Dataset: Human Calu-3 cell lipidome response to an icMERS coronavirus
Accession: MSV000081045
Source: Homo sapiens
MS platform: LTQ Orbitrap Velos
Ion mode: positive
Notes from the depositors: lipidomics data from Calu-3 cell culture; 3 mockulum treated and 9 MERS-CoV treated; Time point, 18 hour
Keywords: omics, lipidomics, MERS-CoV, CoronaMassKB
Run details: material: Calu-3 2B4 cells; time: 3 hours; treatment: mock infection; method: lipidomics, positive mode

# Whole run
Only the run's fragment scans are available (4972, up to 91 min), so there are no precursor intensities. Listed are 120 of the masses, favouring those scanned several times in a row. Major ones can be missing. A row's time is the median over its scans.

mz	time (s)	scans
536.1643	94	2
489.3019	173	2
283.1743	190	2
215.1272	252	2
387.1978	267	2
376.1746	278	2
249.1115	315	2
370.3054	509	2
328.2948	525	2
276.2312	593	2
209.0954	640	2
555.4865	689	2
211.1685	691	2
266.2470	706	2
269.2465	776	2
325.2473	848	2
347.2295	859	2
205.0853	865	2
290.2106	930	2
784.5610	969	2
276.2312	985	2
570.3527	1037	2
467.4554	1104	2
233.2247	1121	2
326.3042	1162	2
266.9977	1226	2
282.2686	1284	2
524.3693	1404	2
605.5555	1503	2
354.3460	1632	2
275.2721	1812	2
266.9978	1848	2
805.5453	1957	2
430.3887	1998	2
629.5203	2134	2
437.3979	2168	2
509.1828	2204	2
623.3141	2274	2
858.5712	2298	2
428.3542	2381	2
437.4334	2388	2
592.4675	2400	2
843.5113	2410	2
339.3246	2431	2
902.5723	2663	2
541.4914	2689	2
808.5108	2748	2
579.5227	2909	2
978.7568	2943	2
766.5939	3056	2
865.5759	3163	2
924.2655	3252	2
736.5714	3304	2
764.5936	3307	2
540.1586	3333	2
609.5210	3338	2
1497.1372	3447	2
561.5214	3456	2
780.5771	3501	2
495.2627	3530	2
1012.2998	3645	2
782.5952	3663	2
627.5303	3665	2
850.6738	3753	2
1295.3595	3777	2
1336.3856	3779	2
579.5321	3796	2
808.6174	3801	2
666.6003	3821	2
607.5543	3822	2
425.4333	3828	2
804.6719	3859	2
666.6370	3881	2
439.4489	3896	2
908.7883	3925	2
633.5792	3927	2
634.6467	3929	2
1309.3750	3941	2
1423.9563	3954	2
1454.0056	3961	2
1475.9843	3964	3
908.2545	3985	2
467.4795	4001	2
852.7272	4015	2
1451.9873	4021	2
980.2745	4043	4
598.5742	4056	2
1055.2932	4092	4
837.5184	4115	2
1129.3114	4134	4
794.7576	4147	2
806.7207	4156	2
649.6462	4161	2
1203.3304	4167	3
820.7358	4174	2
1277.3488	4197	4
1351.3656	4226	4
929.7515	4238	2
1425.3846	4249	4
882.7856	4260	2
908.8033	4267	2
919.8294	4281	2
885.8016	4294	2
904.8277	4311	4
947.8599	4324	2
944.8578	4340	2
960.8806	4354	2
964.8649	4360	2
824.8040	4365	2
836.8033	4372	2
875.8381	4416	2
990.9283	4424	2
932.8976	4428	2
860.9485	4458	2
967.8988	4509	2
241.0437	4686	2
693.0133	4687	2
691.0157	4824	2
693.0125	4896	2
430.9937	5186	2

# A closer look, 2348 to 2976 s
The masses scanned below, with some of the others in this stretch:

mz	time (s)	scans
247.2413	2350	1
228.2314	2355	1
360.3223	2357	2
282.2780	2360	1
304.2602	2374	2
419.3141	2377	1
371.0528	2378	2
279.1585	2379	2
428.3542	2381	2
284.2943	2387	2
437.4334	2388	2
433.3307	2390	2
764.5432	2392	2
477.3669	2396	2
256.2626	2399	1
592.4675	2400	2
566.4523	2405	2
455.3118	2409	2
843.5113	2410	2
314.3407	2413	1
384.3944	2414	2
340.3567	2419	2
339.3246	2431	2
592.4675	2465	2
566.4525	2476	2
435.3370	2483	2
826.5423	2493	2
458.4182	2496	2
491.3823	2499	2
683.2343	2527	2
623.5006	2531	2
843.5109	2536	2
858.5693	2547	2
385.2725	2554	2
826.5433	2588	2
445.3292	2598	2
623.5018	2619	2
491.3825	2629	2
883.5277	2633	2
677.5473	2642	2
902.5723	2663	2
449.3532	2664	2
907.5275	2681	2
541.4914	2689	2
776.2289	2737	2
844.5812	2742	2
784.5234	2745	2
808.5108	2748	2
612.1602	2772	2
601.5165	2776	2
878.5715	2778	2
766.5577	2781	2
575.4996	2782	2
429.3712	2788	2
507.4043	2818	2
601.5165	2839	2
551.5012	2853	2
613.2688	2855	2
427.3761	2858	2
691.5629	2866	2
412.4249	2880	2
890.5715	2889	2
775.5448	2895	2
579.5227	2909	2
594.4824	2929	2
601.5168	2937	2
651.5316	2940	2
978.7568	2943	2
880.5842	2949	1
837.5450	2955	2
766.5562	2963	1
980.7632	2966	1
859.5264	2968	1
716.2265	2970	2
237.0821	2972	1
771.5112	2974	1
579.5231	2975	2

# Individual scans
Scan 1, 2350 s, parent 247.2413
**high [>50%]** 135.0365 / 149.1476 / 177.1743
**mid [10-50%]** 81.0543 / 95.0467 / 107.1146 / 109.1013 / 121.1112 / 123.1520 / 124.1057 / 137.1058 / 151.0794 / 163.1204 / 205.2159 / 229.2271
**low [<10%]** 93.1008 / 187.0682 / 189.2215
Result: The ion is C18H31+. This scan alone may not settle the call. Some main peaks are unassigned, so the spectrum may be mixed.

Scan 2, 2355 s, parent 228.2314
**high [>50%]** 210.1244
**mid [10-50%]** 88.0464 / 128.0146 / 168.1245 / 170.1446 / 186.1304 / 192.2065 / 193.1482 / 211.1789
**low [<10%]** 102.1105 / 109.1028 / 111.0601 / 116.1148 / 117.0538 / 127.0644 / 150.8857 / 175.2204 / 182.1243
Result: Ion formula probably C14H30NO+. Some main peaks are unassigned, so the spectrum may be mixed.

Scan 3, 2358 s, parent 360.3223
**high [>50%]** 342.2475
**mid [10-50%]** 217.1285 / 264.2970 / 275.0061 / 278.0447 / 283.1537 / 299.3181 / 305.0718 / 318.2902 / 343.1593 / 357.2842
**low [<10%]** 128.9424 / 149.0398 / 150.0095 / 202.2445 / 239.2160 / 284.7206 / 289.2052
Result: The ion is C22H43NNaO+. This ion alone may not settle the call.

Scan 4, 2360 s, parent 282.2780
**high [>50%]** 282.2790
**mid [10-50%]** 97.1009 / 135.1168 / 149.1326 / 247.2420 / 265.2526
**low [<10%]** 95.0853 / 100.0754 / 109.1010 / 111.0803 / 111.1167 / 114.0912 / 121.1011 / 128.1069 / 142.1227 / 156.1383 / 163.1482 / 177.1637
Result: A weak lead: FA 18:1 amide, C18H35NO, [M+H]+.
Peaks:
282.2790 precursor
265.2526 C18H33O+ (NH3 lost)
247.2420 C18H31+ (H2O + NH3 lost)
156.1383 C9H18NO+
149.1326 C11H17+
142.1227 C8H16NO+
135.1168 C10H15+
128.1069 C7H14NO+
121.1011 C9H13+
114.0912 C6H12NO+
111.1167 C8H15+
111.0803 C7H11O+
109.1010 C8H13+
100.0754 C5H10NO+
97.1009 C7H13+
95.0853 C7H11+

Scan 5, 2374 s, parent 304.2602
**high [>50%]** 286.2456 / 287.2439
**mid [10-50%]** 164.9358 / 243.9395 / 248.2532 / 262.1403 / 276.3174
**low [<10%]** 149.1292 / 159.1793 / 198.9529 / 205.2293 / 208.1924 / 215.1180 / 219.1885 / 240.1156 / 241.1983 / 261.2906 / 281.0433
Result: The ion is C18H35NNaO+. This ion alone may not settle the call. Some main peaks are unassigned, so the spectrum may be mixed.

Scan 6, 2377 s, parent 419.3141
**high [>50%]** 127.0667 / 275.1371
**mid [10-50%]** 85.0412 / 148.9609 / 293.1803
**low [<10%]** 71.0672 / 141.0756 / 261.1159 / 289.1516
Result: Ion formula probably C26H43O4+. This scan alone may not settle the call. Some main peaks are unassigned, so the spectrum may be mixed.

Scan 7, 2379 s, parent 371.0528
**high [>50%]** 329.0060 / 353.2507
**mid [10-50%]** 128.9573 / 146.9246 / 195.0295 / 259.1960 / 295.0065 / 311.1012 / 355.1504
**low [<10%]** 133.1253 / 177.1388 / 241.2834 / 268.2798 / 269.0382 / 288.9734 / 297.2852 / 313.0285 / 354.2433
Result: Likely metal adduct ion. This scan alone may not settle the call.

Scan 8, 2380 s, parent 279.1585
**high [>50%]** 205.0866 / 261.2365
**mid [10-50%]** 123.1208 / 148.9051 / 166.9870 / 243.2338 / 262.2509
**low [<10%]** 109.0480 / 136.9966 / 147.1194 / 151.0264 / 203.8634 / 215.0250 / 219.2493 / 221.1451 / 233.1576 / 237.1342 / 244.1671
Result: Ion formula probably C16H23O4+. Some main peaks are unassigned, so the spectrum may be mixed.

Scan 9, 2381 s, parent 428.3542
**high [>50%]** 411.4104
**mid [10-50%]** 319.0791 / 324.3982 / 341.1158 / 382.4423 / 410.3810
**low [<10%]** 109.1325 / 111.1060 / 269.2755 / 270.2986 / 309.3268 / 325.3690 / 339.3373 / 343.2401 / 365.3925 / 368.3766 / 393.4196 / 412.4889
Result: The ion is C25H50NO2S+. This scan alone may not settle the call. Some main peaks are unassigned, so the spectrum may be mixed.

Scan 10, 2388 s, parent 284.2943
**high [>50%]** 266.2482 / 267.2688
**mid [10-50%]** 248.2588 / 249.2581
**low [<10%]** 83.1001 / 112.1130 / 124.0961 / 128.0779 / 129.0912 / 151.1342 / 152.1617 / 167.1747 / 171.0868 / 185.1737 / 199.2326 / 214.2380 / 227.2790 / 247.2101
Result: Ion formula probably C18H38NO+. This scan alone may not settle the call.
Peaks:
267.2688 C18H35O+ (NH3 lost)
249.2581 C18H33+ (H2O + NH3 lost)

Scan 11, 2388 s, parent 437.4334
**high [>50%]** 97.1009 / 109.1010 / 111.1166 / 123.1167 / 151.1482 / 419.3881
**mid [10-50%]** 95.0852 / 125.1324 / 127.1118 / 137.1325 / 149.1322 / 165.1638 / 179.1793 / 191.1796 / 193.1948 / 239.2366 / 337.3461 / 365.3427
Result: Ion C29H57O2+, likely [M+H]+ of C29H56O2; structure open.
Peaks:
365.3427 C24H45O2+ (C5H12 lost)
337.3461 C23H45O+
239.2366 C16H31O+
193.1948 C14H25+
191.1796 C14H23+
179.1793 C13H23+
165.1638 C12H21+
151.1482 C11H19+
149.1322 C11H17+
137.1325 C10H17+
127.1118 C8H15O+
125.1324 C9H17+
123.1167 C9H15+
111.1166 C8H15+
109.1010 C8H13+
97.1009 C7H13+
95.0852 C7H11+

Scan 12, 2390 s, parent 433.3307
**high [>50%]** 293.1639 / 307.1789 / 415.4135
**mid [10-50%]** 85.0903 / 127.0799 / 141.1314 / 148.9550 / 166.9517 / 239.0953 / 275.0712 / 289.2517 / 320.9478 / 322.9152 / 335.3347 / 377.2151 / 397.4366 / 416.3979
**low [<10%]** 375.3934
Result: Ion formula probably C27H45O4+. This scan alone may not settle the call. Some main peaks are unassigned, so the spectrum may be mixed.

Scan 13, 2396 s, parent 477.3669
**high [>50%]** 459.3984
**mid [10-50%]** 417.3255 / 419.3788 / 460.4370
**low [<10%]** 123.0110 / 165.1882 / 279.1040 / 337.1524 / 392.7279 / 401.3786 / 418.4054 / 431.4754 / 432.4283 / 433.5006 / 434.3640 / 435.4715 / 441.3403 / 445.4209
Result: Ion formula probably C28H49N2O4+. This scan alone may not settle the call.

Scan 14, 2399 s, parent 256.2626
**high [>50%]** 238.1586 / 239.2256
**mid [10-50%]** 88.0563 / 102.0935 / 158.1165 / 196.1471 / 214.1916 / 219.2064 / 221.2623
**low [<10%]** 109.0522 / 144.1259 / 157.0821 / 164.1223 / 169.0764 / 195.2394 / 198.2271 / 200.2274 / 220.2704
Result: Ion formula probably C16H34NO+. Some main peaks are unassigned, so the spectrum may be mixed.

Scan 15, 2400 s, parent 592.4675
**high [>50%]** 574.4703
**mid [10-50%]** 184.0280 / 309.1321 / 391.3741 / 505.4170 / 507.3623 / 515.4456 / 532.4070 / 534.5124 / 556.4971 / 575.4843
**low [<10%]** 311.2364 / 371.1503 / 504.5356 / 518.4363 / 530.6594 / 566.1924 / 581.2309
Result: The ion is C32H67NO6P+. This scan alone may not settle the call.

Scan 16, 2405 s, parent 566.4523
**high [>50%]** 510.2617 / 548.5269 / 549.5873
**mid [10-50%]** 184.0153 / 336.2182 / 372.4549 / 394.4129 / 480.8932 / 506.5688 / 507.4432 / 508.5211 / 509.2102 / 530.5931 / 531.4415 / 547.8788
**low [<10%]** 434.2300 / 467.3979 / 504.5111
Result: The ion is C30H65NO6P+. This scan alone may not settle the call. Some main peaks are unassigned, so the spectrum may be mixed.

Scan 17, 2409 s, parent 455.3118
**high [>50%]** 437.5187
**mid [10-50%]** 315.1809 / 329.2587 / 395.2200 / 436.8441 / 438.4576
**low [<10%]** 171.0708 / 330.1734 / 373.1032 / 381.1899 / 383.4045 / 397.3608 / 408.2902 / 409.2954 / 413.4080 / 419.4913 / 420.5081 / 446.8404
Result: Ion formula probably C27H44NaO4+. This scan alone may not settle the call.

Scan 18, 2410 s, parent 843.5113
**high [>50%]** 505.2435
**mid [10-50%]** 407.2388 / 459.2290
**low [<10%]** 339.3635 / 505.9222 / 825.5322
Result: Ion formula probably C46H77NaO10P+. This scan alone may not settle the call.

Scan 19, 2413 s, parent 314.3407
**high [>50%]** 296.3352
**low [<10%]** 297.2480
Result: Ion formula probably C20H44NO+. Some main peaks are unassigned, so the spectrum may be mixed.

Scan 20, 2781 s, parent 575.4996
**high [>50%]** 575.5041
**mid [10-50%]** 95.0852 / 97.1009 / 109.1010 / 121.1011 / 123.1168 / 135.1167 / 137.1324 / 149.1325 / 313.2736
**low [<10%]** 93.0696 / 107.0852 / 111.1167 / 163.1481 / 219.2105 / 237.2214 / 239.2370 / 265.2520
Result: Ion C37H67O4+, likely [M+H-H2O]+ of C37H68O5; structure open. Class: Glycerolipids.
Peaks:
575.5041 precursor
313.2736 C19H37O3+
265.2520 C18H33O+
239.2370 C16H31O+
237.2214 C16H29O+
219.2105 C16H27+
163.1481 C12H19+
149.1325 C11H17+
137.1324 C10H17+
135.1167 C10H15+
123.1168 C9H15+
121.1011 C9H13+
111.1167 C8H15+
109.1010 C8H13+
107.0852 C8H11+
97.1009 C7H13+
95.0852 C7H11+
93.0696 C7H9+

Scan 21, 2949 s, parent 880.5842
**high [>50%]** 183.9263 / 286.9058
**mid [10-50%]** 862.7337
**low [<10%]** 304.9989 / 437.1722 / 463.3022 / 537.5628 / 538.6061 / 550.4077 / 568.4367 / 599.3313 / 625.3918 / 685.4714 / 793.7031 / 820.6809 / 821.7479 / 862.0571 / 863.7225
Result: Ion formula probably C45H87NO13P+. This ion alone may not settle the call. Some main peaks are unassigned, so the spectrum may be mixed.

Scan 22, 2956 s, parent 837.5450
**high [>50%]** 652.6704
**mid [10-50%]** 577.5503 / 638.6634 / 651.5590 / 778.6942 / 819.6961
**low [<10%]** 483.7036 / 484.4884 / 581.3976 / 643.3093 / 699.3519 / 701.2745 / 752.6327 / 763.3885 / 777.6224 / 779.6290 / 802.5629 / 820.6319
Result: Ion formula probably C43H82O13P+. This ion alone may not settle the call. Some main peaks are unassigned, so the spectrum may be mixed.

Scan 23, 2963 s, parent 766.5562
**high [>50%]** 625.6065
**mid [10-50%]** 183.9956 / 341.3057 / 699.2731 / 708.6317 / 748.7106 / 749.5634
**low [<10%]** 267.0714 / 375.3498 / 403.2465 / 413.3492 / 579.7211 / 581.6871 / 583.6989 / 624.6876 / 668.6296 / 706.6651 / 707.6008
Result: Ion formula probably C40H81NO10P+.

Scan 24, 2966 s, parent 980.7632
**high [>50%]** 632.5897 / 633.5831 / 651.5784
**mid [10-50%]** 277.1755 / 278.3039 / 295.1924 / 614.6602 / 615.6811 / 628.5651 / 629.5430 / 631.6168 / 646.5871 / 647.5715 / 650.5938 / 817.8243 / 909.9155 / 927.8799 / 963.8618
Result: Ion formula probably C57H104NO11+. Class: Glycerolipids. The selected precursor is its M+2 isotope peak.

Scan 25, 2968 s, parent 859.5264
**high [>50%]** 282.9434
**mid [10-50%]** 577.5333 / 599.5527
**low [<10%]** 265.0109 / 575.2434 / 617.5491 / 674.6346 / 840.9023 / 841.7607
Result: Ion formula probably C43H81NaO13P+. This ion alone may not settle the call.

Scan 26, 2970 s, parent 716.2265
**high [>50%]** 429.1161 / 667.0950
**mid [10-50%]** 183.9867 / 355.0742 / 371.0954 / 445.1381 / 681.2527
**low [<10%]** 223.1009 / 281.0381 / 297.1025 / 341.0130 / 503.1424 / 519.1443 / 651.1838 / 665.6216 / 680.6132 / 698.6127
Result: Likely siloxane background ion. This scan alone may not settle the call.

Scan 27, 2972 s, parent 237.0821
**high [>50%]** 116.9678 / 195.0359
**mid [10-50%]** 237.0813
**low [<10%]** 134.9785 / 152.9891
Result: Likely inorganic or metal-containing ion.

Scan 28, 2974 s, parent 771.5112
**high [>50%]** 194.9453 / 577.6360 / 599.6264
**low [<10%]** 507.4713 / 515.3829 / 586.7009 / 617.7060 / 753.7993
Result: Ion formula probably C42H76O10P+. This scan alone may not settle the call. Some main peaks are unassigned, so the spectrum may be mixed.

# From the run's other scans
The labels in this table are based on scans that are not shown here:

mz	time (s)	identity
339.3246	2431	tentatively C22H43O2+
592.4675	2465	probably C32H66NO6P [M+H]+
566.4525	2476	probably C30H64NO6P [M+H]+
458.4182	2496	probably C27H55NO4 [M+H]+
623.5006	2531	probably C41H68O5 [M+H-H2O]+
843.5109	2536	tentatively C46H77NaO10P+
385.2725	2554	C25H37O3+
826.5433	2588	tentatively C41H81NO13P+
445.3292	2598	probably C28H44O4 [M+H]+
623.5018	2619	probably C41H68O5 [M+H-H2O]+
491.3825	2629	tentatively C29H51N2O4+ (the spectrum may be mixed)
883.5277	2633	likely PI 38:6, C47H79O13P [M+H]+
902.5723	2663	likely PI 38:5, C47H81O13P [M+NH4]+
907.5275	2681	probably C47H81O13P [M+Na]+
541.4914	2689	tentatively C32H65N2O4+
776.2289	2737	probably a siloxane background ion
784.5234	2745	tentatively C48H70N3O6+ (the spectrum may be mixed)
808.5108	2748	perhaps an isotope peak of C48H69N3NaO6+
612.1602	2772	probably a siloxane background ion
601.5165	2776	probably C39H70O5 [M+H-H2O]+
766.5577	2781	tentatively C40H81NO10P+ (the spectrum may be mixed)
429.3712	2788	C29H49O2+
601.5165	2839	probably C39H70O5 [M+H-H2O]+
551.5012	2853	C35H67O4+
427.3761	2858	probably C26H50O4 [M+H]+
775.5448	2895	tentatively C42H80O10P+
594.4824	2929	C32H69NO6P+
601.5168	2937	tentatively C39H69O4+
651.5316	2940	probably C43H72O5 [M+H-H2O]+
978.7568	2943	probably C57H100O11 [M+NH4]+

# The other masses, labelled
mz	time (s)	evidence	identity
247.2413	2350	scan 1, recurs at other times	probably C18H31+ (the spectrum may be mixed) (perhaps background, or a peak's tail)
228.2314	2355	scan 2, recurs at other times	tentatively C14H30NO+ (the spectrum may be mixed) (perhaps background, or a peak's tail)
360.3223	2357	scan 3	probably C22H43NNaO+
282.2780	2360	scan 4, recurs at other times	tentatively FA 18:1 amide, C18H35NO [M+H]+, usually a lab contaminant (perhaps background, or a peak's tail)
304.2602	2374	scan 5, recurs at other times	probably C18H35NNaO+ (the spectrum may be mixed) (perhaps background, or a peak's tail)
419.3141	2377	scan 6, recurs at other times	tentatively C26H43O4+ (the spectrum may be mixed) (perhaps background, or a peak's tail)
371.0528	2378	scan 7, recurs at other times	probably a metal adduct ion (perhaps background, or a peak's tail)
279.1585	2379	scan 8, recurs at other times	tentatively C16H23O4+ (the spectrum may be mixed) (perhaps background, or a peak's tail)
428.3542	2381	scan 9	probably C25H50NO2S+ (the spectrum may be mixed)
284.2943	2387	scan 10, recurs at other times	tentatively C18H38NO+ (perhaps background, or a peak's tail)
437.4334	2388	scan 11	probably C29H56O2 [M+H]+
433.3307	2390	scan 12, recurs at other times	tentatively C27H45O4+ (the spectrum may be mixed) (perhaps background, or a peak's tail)
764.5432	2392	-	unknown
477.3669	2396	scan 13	tentatively C28H49N2O4+
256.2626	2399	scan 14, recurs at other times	tentatively C16H34NO+ (the spectrum may be mixed) (perhaps background, or a peak's tail)
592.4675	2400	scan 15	probably C32H67NO6P+
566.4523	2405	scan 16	probably C30H65NO6P+ (the spectrum may be mixed)
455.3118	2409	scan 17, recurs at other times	tentatively C27H44NaO4+ (perhaps background, or a peak's tail)
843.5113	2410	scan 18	tentatively C46H77NaO10P+
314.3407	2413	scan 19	tentatively C20H44NO+ (the spectrum may be mixed)
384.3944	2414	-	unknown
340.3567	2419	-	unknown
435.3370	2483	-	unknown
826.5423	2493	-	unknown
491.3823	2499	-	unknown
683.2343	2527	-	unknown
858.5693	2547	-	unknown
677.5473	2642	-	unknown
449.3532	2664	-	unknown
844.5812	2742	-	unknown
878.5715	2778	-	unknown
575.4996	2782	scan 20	probably C37H68O5 [M+H-H2O]+
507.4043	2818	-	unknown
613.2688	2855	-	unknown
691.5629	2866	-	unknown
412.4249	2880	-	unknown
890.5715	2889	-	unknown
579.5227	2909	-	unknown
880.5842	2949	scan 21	tentatively C45H87NO13P+ (the spectrum may be mixed)
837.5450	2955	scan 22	tentatively C43H82O13P+ (the spectrum may be mixed)
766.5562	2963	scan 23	tentatively C40H81NO10P+
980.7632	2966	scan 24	perhaps an isotope peak of C57H104NO11+
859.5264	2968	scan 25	tentatively C43H81NaO13P+
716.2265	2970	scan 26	probably a siloxane background ion
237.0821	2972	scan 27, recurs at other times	probably an inorganic or metal-containing ion (perhaps background, or a peak's tail)
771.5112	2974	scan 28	tentatively C42H76O10P+ (the spectrum may be mixed)
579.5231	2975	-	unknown